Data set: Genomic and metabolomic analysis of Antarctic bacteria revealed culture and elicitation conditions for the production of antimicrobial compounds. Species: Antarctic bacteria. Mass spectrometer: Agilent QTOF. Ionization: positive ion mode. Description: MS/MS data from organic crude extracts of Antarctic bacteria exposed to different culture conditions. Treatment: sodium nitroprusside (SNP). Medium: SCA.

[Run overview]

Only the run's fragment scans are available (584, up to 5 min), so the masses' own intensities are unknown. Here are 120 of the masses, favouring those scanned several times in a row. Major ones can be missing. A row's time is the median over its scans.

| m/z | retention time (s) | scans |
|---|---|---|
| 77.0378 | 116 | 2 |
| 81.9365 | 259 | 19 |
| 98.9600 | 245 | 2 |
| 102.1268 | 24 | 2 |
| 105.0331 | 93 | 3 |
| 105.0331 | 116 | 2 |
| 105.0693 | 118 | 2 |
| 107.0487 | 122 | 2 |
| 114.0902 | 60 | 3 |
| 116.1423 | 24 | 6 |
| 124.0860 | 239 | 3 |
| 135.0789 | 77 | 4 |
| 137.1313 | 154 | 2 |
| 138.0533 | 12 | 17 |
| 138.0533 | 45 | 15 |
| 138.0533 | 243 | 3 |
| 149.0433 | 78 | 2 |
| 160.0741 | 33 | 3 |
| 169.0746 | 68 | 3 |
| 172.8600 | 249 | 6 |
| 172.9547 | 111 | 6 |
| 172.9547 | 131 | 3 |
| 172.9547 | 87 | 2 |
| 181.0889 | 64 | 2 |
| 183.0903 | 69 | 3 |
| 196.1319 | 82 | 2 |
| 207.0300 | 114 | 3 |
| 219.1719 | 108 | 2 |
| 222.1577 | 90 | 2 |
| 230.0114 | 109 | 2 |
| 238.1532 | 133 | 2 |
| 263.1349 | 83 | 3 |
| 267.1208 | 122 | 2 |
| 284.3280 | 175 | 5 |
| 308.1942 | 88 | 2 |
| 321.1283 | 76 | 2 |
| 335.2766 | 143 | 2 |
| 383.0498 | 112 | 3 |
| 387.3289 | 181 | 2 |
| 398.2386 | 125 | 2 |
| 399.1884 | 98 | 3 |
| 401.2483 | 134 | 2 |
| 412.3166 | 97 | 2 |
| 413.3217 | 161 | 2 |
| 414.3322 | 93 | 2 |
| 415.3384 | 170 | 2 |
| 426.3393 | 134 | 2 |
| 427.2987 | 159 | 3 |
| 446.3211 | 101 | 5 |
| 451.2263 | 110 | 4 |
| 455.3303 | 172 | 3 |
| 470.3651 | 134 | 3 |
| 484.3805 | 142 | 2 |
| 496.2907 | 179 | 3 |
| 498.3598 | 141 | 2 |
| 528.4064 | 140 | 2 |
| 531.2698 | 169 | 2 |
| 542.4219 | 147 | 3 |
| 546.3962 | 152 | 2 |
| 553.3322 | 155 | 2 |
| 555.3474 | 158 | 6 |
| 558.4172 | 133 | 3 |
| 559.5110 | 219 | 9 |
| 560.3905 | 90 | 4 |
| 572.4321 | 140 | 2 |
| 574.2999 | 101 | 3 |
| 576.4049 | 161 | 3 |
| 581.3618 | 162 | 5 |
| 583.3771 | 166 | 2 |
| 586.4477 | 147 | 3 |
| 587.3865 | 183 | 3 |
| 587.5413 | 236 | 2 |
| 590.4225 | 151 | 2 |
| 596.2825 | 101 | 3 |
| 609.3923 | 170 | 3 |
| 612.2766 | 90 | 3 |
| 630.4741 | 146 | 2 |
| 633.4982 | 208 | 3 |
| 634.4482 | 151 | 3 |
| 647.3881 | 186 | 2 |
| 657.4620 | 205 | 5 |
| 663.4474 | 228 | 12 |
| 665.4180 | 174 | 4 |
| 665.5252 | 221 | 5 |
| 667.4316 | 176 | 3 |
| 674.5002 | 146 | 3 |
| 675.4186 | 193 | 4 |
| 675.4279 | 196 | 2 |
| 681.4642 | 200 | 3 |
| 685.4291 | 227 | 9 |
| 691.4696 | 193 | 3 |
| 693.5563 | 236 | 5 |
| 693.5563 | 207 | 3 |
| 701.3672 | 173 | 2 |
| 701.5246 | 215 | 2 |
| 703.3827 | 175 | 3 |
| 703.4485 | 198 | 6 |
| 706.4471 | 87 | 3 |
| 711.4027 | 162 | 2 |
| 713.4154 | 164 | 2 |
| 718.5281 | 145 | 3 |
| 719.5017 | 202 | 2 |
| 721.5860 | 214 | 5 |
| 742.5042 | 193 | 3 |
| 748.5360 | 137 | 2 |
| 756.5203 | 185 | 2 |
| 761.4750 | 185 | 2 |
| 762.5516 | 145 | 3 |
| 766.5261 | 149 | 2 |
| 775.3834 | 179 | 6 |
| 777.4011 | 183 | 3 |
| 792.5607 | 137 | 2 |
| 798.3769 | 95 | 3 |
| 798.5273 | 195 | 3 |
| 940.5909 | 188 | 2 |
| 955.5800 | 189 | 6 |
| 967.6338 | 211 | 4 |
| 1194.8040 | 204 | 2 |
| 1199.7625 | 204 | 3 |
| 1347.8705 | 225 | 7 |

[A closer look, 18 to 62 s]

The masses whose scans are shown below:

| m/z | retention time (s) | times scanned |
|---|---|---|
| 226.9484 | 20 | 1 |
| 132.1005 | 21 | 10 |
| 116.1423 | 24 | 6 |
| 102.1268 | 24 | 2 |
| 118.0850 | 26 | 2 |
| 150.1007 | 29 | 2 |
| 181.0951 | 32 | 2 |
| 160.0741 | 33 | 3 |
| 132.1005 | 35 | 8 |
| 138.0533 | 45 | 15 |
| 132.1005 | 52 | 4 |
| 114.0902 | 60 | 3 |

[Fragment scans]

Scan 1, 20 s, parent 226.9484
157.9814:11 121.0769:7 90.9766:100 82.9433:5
Reads as salt cluster ion. A better scan would help confirm this.

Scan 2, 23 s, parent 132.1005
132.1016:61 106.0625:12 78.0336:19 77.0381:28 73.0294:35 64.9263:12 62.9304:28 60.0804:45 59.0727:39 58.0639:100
The ion is C6H14NO2+. A better scan would help confirm this.
Chance of each structure: 0.23 Beta-alanine betaine, C[N+](C)(C)CCC(=O)[O-] as [M]+; 0.06 Alanine betaine, CC(C(=O)[O-])[N+](C)(C)C as [M+H]+; 0.05 (3-hydroxy-2-oxopropyl)-trimethylazanium, C[N+](C)(C)CC(=O)CO as [M]+; 0.04 (2-methoxy-2-oxoethyl)-trimethylazanium, COC(=O)C[N+](C)(C)C as [M]+; 0.62 not listed
Annotated peaks: 58.0639 C3H8N+ (loss of C3H6O2); 60.0804 C3H10N+ (loss of C3H4O2); 73.0294 C3H5O2+ (loss of C3H9N); 132.1016 C6H14NO2+ (precursor)

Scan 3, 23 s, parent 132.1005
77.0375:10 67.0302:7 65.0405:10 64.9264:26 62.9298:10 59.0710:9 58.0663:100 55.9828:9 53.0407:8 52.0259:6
The ion is C6H14NO2+. A better scan would help confirm this.
Annotated peaks: 58.0663 C3H8N+ (loss of C3H6O2)

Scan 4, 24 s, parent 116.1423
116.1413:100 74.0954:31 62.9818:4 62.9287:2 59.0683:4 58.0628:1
Precursor loses C3H6 to 74.0954. Small ions: 74.0954 C4H12N+. Tentative formulas, best first: C7H18N+, score 0.50. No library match.

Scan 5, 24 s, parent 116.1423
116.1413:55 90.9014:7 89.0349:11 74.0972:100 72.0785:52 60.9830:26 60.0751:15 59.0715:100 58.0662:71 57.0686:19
Precursor loses C3H9N to 57.0686. Tentative formulas, best first: C7H18N+, score 0.53. The first would be C7H17N as [M+H]+. If C7H18N+: assigned product ions: 74.0972 C4H12N+, 58.0662 C3H8N+, 57.0686 C4H9+. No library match.

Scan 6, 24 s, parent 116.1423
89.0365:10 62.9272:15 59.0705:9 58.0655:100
C7H18N+; most likely C7H17N as [M+H]+. No structure assigned. Likely class: Organonitrogen compounds.
Annotated peaks: 58.0655 C3H8N+ (loss of C4H10)

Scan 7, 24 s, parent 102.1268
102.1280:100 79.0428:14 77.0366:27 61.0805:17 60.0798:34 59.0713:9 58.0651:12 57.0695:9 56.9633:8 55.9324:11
The ion is C6H16N+. A better scan would help confirm this.

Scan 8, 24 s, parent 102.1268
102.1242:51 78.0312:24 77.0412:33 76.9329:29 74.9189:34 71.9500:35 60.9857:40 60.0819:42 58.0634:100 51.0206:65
Small ions: 58.0634 C3H8N+. No confident formula. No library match.

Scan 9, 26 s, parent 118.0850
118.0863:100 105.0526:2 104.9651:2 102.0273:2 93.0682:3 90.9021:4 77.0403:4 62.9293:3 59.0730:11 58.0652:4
Ion formula probably C5H12NO2+.

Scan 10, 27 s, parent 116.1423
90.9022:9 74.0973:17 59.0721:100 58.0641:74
C7H18N+; most likely C7H17N as [M+H]+. No structure assigned. A better scan would help confirm this.
Chance of each structure for C7H17N [M+H]+: 0.31 Heptylamine, CCCCCCCN; 0.10 Methylhexanamine, CCC(C)CC(C)N; 0.08 Tuaminoheptane, CCCCCC(C)N; 0.51 not listed
Annotated peaks: 58.0641 C3H8N+ (loss of C4H10); 74.0973 C4H12N+ (loss of C3H6)

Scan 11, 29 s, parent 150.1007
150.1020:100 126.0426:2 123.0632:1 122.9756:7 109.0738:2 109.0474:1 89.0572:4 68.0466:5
Ion formula probably C8H12N3+. A better scan would help confirm this.

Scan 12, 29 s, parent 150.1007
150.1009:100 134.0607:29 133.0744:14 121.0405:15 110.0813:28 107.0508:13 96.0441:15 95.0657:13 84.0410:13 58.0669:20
Ion formula probably C8H12N3+. A better scan would help confirm this. Much of the strong signal is not assigned to this ion.

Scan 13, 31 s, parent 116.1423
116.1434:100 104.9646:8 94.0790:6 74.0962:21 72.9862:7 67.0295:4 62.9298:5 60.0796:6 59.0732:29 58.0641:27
The ion is C7H18N+. Likely class: Organonitrogen compounds. A better scan would help confirm this.
Annotated peaks: 58.0641 C3H8N+ (loss of C4H10); 60.0796 C3H10N+ (loss of C4H8); 74.0962 C4H12N+ (loss of C3H6); 116.1434 C7H18N+ (precursor)

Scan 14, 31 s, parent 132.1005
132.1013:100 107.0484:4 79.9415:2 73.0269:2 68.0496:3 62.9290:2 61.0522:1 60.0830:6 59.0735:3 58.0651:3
C6H14NO2+; most likely C6H13NO2 as [M+H]+. No structure assigned.

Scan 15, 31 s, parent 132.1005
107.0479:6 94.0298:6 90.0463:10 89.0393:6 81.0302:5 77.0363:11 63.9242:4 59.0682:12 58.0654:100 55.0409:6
The ion is C6H14NO2+. A better scan would help confirm this.
Annotated peaks: 58.0654 C3H8N+ (loss of C3H6O2)

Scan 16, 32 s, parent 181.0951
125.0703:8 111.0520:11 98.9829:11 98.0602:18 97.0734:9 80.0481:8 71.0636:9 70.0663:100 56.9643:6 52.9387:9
The ion is C9H13N2O2+. A better scan would help confirm this.
Chance of each structure for C9H12N2O2 [M+H]+: 0.16 CC=C1NC(=O)C2CCCN2C1=O; 0.84 not listed
Annotated peaks: 70.0663 C4H8N+; 80.0481 C5H6N+; 98.0602 C5H8NO+ (loss of C4H5NO); 125.0703 C6H9N2O+ (loss of C3H4O)

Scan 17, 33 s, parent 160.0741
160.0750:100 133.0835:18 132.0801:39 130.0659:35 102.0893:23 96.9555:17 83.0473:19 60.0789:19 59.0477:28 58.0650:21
Ion formula probably C10H10NO+.

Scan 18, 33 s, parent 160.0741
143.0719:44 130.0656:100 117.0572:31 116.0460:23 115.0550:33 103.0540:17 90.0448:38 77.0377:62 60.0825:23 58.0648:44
[M+H]+ of C10H9NO; best candidate, uncertain: quinolin-4-ylmethanol, OCc1ccnc2ccccc12.
Chance of each structure for C10H9NO [M+H]+: 0.66 quinolin-4-ylmethanol, OCc1ccnc2ccccc12; 0.34 not listed
Annotated peaks: 77.0377 C6H5+ (loss of C4H5NO); 103.0540 C8H7+ (loss of C2H3NO); 115.0550 C9H7+ (loss of CH3NO); 130.0656 C9H8N+ (loss of CH2O)

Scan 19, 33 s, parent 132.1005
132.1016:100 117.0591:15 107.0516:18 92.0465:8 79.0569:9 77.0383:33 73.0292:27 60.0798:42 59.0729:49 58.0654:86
The ion is C6H14NO2+. A better scan would help confirm this.
Chance of each structure: 0.15 (2-hydroxy-3-oxopropyl)-trimethylazanium, C[N+](C)(C)CC(O)C=O as [M]+; 0.12 Beta-alanine betaine, C[N+](C)(C)CCC(=O)[O-] as [M+H]+; 0.73 not listed
Annotated peaks: 58.0654 C3H8N+ (loss of C3H6O2); 60.0798 C3H10N+ (loss of C3H4O2); 73.0292 C3H5O2+ (loss of C3H9N); 132.1016 C6H14NO2+ (precursor)

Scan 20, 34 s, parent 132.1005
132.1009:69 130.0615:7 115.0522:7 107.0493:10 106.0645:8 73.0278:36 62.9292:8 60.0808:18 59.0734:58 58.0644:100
C6H14NO2+; most likely C6H13NO2 as [M+H]+. No structure assigned.
Chance of each structure for C6H13NO2 [M+H]+: 0.55 Beta-alanine betaine, C[N+](C)(C)CCC(=O)[O-]; 0.45 not listed
Annotated peaks: 58.0644 C3H8N+ (loss of C3H6O2); 60.0808 C3H10N+ (loss of C3H4O2); 73.0278 C3H5O2+ (loss of C3H9N); 132.1009 C6H14NO2+ (precursor)

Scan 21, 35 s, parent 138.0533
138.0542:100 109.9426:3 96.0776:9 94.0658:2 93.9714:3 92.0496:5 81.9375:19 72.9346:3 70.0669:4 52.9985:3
Ion formula probably C7H8NO2+.

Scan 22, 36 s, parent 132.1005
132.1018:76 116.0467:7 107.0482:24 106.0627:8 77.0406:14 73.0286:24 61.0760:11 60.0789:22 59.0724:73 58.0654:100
The ion is C6H14NO2+. A better scan would help confirm this.
Chance of each structure: 0.17 (2-hydroxy-3-oxopropyl)-trimethylazanium, C[N+](C)(C)CC(O)C=O as [M]+; 0.13 Beta-alanine betaine, C[N+](C)(C)CCC(=O)[O-] as [M+H]+; 0.70 not listed
Annotated peaks: 58.0654 C3H8N+ (loss of C3H6O2); 73.0286 C3H5O2+ (loss of C3H9N); 132.1018 C6H14NO2+ (precursor)

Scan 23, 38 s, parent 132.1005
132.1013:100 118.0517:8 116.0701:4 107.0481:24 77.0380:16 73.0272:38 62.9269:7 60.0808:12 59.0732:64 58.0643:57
C6H14NO2+; most likely C6H13NO2 as [M+H]+. No structure assigned.
Chance of each structure for C6H13NO2 [M+H]+: 0.55 Beta-alanine betaine, C[N+](C)(C)CCC(=O)[O-]; 0.45 not listed
Annotated peaks: 58.0643 C3H8N+ (loss of C3H6O2); 60.0808 C3H10N+ (loss of C3H4O2); 73.0272 C3H5O2+ (loss of C3H9N); 116.0701 C5H10NO2+ (loss of CH4); 132.1013 C6H14NO2+ (precursor)

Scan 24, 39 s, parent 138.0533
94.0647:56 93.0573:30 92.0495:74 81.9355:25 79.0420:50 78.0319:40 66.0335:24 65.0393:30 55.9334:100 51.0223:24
The ion is C7H8NO2+.
Annotated peaks: 51.0223 C4H3+ (loss of C3H5NO2); 65.0393 C5H5+ (loss of C2H3NO2); 66.0335 C4H4N+ (loss of C3H4O2); 92.0495 C6H6N+ (loss of CH2O2); 94.0647 C6H8N+ (loss of CO2)

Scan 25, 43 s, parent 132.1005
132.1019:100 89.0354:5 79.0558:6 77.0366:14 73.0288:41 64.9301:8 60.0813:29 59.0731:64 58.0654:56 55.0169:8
C6H14NO2+; most likely C6H13NO2 as [M+H]+. No structure assigned.
Chance of each structure for C6H13NO2 [M+H]+: 0.54 Beta-alanine betaine, C[N+](C)(C)CCC(=O)[O-]; 0.46 not listed
Annotated peaks: 55.0169 C3H3O+; 58.0654 C3H8N+ (loss of C3H6O2); 60.0813 C3H10N+ (loss of C3H4O2); 73.0288 C3H5O2+ (loss of C3H9N); 132.1019 C6H14NO2+ (precursor)

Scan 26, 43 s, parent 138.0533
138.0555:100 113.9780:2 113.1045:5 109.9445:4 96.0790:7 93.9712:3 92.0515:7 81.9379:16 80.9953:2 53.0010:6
The ion is C7H8NO2+. A better scan would help confirm this.

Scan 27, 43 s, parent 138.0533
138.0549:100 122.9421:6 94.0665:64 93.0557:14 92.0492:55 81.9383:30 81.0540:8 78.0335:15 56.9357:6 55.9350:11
The ion is C7H8NO2+.

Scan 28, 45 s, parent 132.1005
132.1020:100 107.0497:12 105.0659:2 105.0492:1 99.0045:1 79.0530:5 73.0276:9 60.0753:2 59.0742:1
Ion formula probably C6H14NO2+.

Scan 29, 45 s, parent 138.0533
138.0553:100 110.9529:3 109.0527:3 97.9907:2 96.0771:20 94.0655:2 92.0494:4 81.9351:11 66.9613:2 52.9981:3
The ion is C7H8NO2+. A better scan would help confirm this.

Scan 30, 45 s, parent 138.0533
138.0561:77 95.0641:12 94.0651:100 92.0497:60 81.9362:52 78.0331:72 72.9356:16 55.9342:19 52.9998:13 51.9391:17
Precursor loses C2H4O2 to 78.0331. Tentative formulas, best first: C7H8NO2+, score 0.85. The first would be C7H7NO2 as [M+H]+. If C7H8NO2+: assigned product ions: 94.0651 C6H8N+, 92.0497 C6H6N+, 78.0331 C5H4N+. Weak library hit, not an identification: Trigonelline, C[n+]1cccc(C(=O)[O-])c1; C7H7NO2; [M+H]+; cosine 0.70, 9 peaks.

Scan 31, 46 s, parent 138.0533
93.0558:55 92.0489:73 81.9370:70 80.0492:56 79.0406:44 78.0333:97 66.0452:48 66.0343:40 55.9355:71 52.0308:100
The ion is C7H8NO2+. A better scan would help confirm this.
Annotated peaks: 66.0343 C4H4N+ (loss of C3H4O2); 78.0333 C5H4N+ (loss of C2H4O2); 80.0492 C5H6N+ (loss of C2H2O2); 92.0489 C6H6N+ (loss of CH2O2)

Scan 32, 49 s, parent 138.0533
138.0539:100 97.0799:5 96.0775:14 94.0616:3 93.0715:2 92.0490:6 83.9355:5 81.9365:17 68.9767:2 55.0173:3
The ion is C7H8NO2+. A better scan would help confirm this.

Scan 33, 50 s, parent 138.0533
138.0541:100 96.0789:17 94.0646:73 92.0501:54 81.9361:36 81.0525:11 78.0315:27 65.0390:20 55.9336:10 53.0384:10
The ion is C7H8NO2+.
Annotated peaks: 53.0384 C4H5+ (loss of C3H3NO2); 65.0390 C5H5+ (loss of C2H3NO2); 92.0501 C6H6N+ (loss of CH2O2); 94.0646 C6H8N+ (loss of CO2); 138.0541 C7H8NO2+ (precursor)

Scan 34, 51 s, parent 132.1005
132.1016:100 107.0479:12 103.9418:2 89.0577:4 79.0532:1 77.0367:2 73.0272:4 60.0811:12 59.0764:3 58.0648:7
The ion is C6H14NO2+. A better scan would help confirm this.

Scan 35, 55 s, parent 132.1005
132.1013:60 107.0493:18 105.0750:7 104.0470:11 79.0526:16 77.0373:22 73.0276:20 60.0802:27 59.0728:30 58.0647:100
C6H14NO2+; most likely C6H13NO2 as [M+H]+. No structure assigned.
Chance of each structure for C6H13NO2 [M+H]+: 0.54 Beta-alanine betaine, C[N+](C)(C)CCC(=O)[O-]; 0.46 not listed
Annotated peaks: 58.0647 C3H8N+ (loss of C3H6O2); 60.0802 C3H10N+ (loss of C3H4O2); 73.0276 C3H5O2+ (loss of C3H9N); 79.0526 C6H7+ (loss of 2 H2O + NH3); 132.1013 C6H14NO2+ (precursor)

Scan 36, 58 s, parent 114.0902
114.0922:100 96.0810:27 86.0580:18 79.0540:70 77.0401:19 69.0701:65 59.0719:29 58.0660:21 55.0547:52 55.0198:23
The ion is C6H12NO+.
Annotated peaks: 55.0547 C4H7+ (loss of C2H5NO); 58.0660 C3H8N+ (loss of C3H4O); 69.0701 C5H9+ (loss of CH3NO); 79.0540 C6H7+ (loss of H2O + NH3); 96.0810 C6H10N+ (loss of H2O); 114.0922 C6H12NO+ (precursor)

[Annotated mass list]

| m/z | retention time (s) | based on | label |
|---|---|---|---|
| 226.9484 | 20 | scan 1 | probably a salt cluster ion |
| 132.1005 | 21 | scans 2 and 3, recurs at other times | probably C6H14NO2+ (perhaps background, or a peak's tail) |
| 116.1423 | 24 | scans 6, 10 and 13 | probably C7H17N [M+H]+ |
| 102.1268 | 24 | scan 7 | probably C6H16N+ |
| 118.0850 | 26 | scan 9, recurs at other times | tentatively C5H12NO2+ (perhaps background, or a peak's tail) |
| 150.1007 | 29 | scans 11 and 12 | tentatively C8H12N3+ |
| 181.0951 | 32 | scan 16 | probably C9H13N2O2+ |
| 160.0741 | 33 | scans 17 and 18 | tentatively quinolin-4-ylmethanol, C10H9NO [M+H]+ |
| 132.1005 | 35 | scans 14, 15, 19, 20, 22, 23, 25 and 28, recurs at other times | probably C6H13NO2 [M+H]+ (perhaps background, or a peak's tail) |
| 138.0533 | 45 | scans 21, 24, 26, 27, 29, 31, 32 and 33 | tentatively C7H8NO2+ |
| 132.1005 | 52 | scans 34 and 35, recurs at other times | probably C6H13NO2 [M+H]+ (perhaps background, or a peak's tail) |
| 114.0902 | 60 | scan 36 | C6H12NO+ |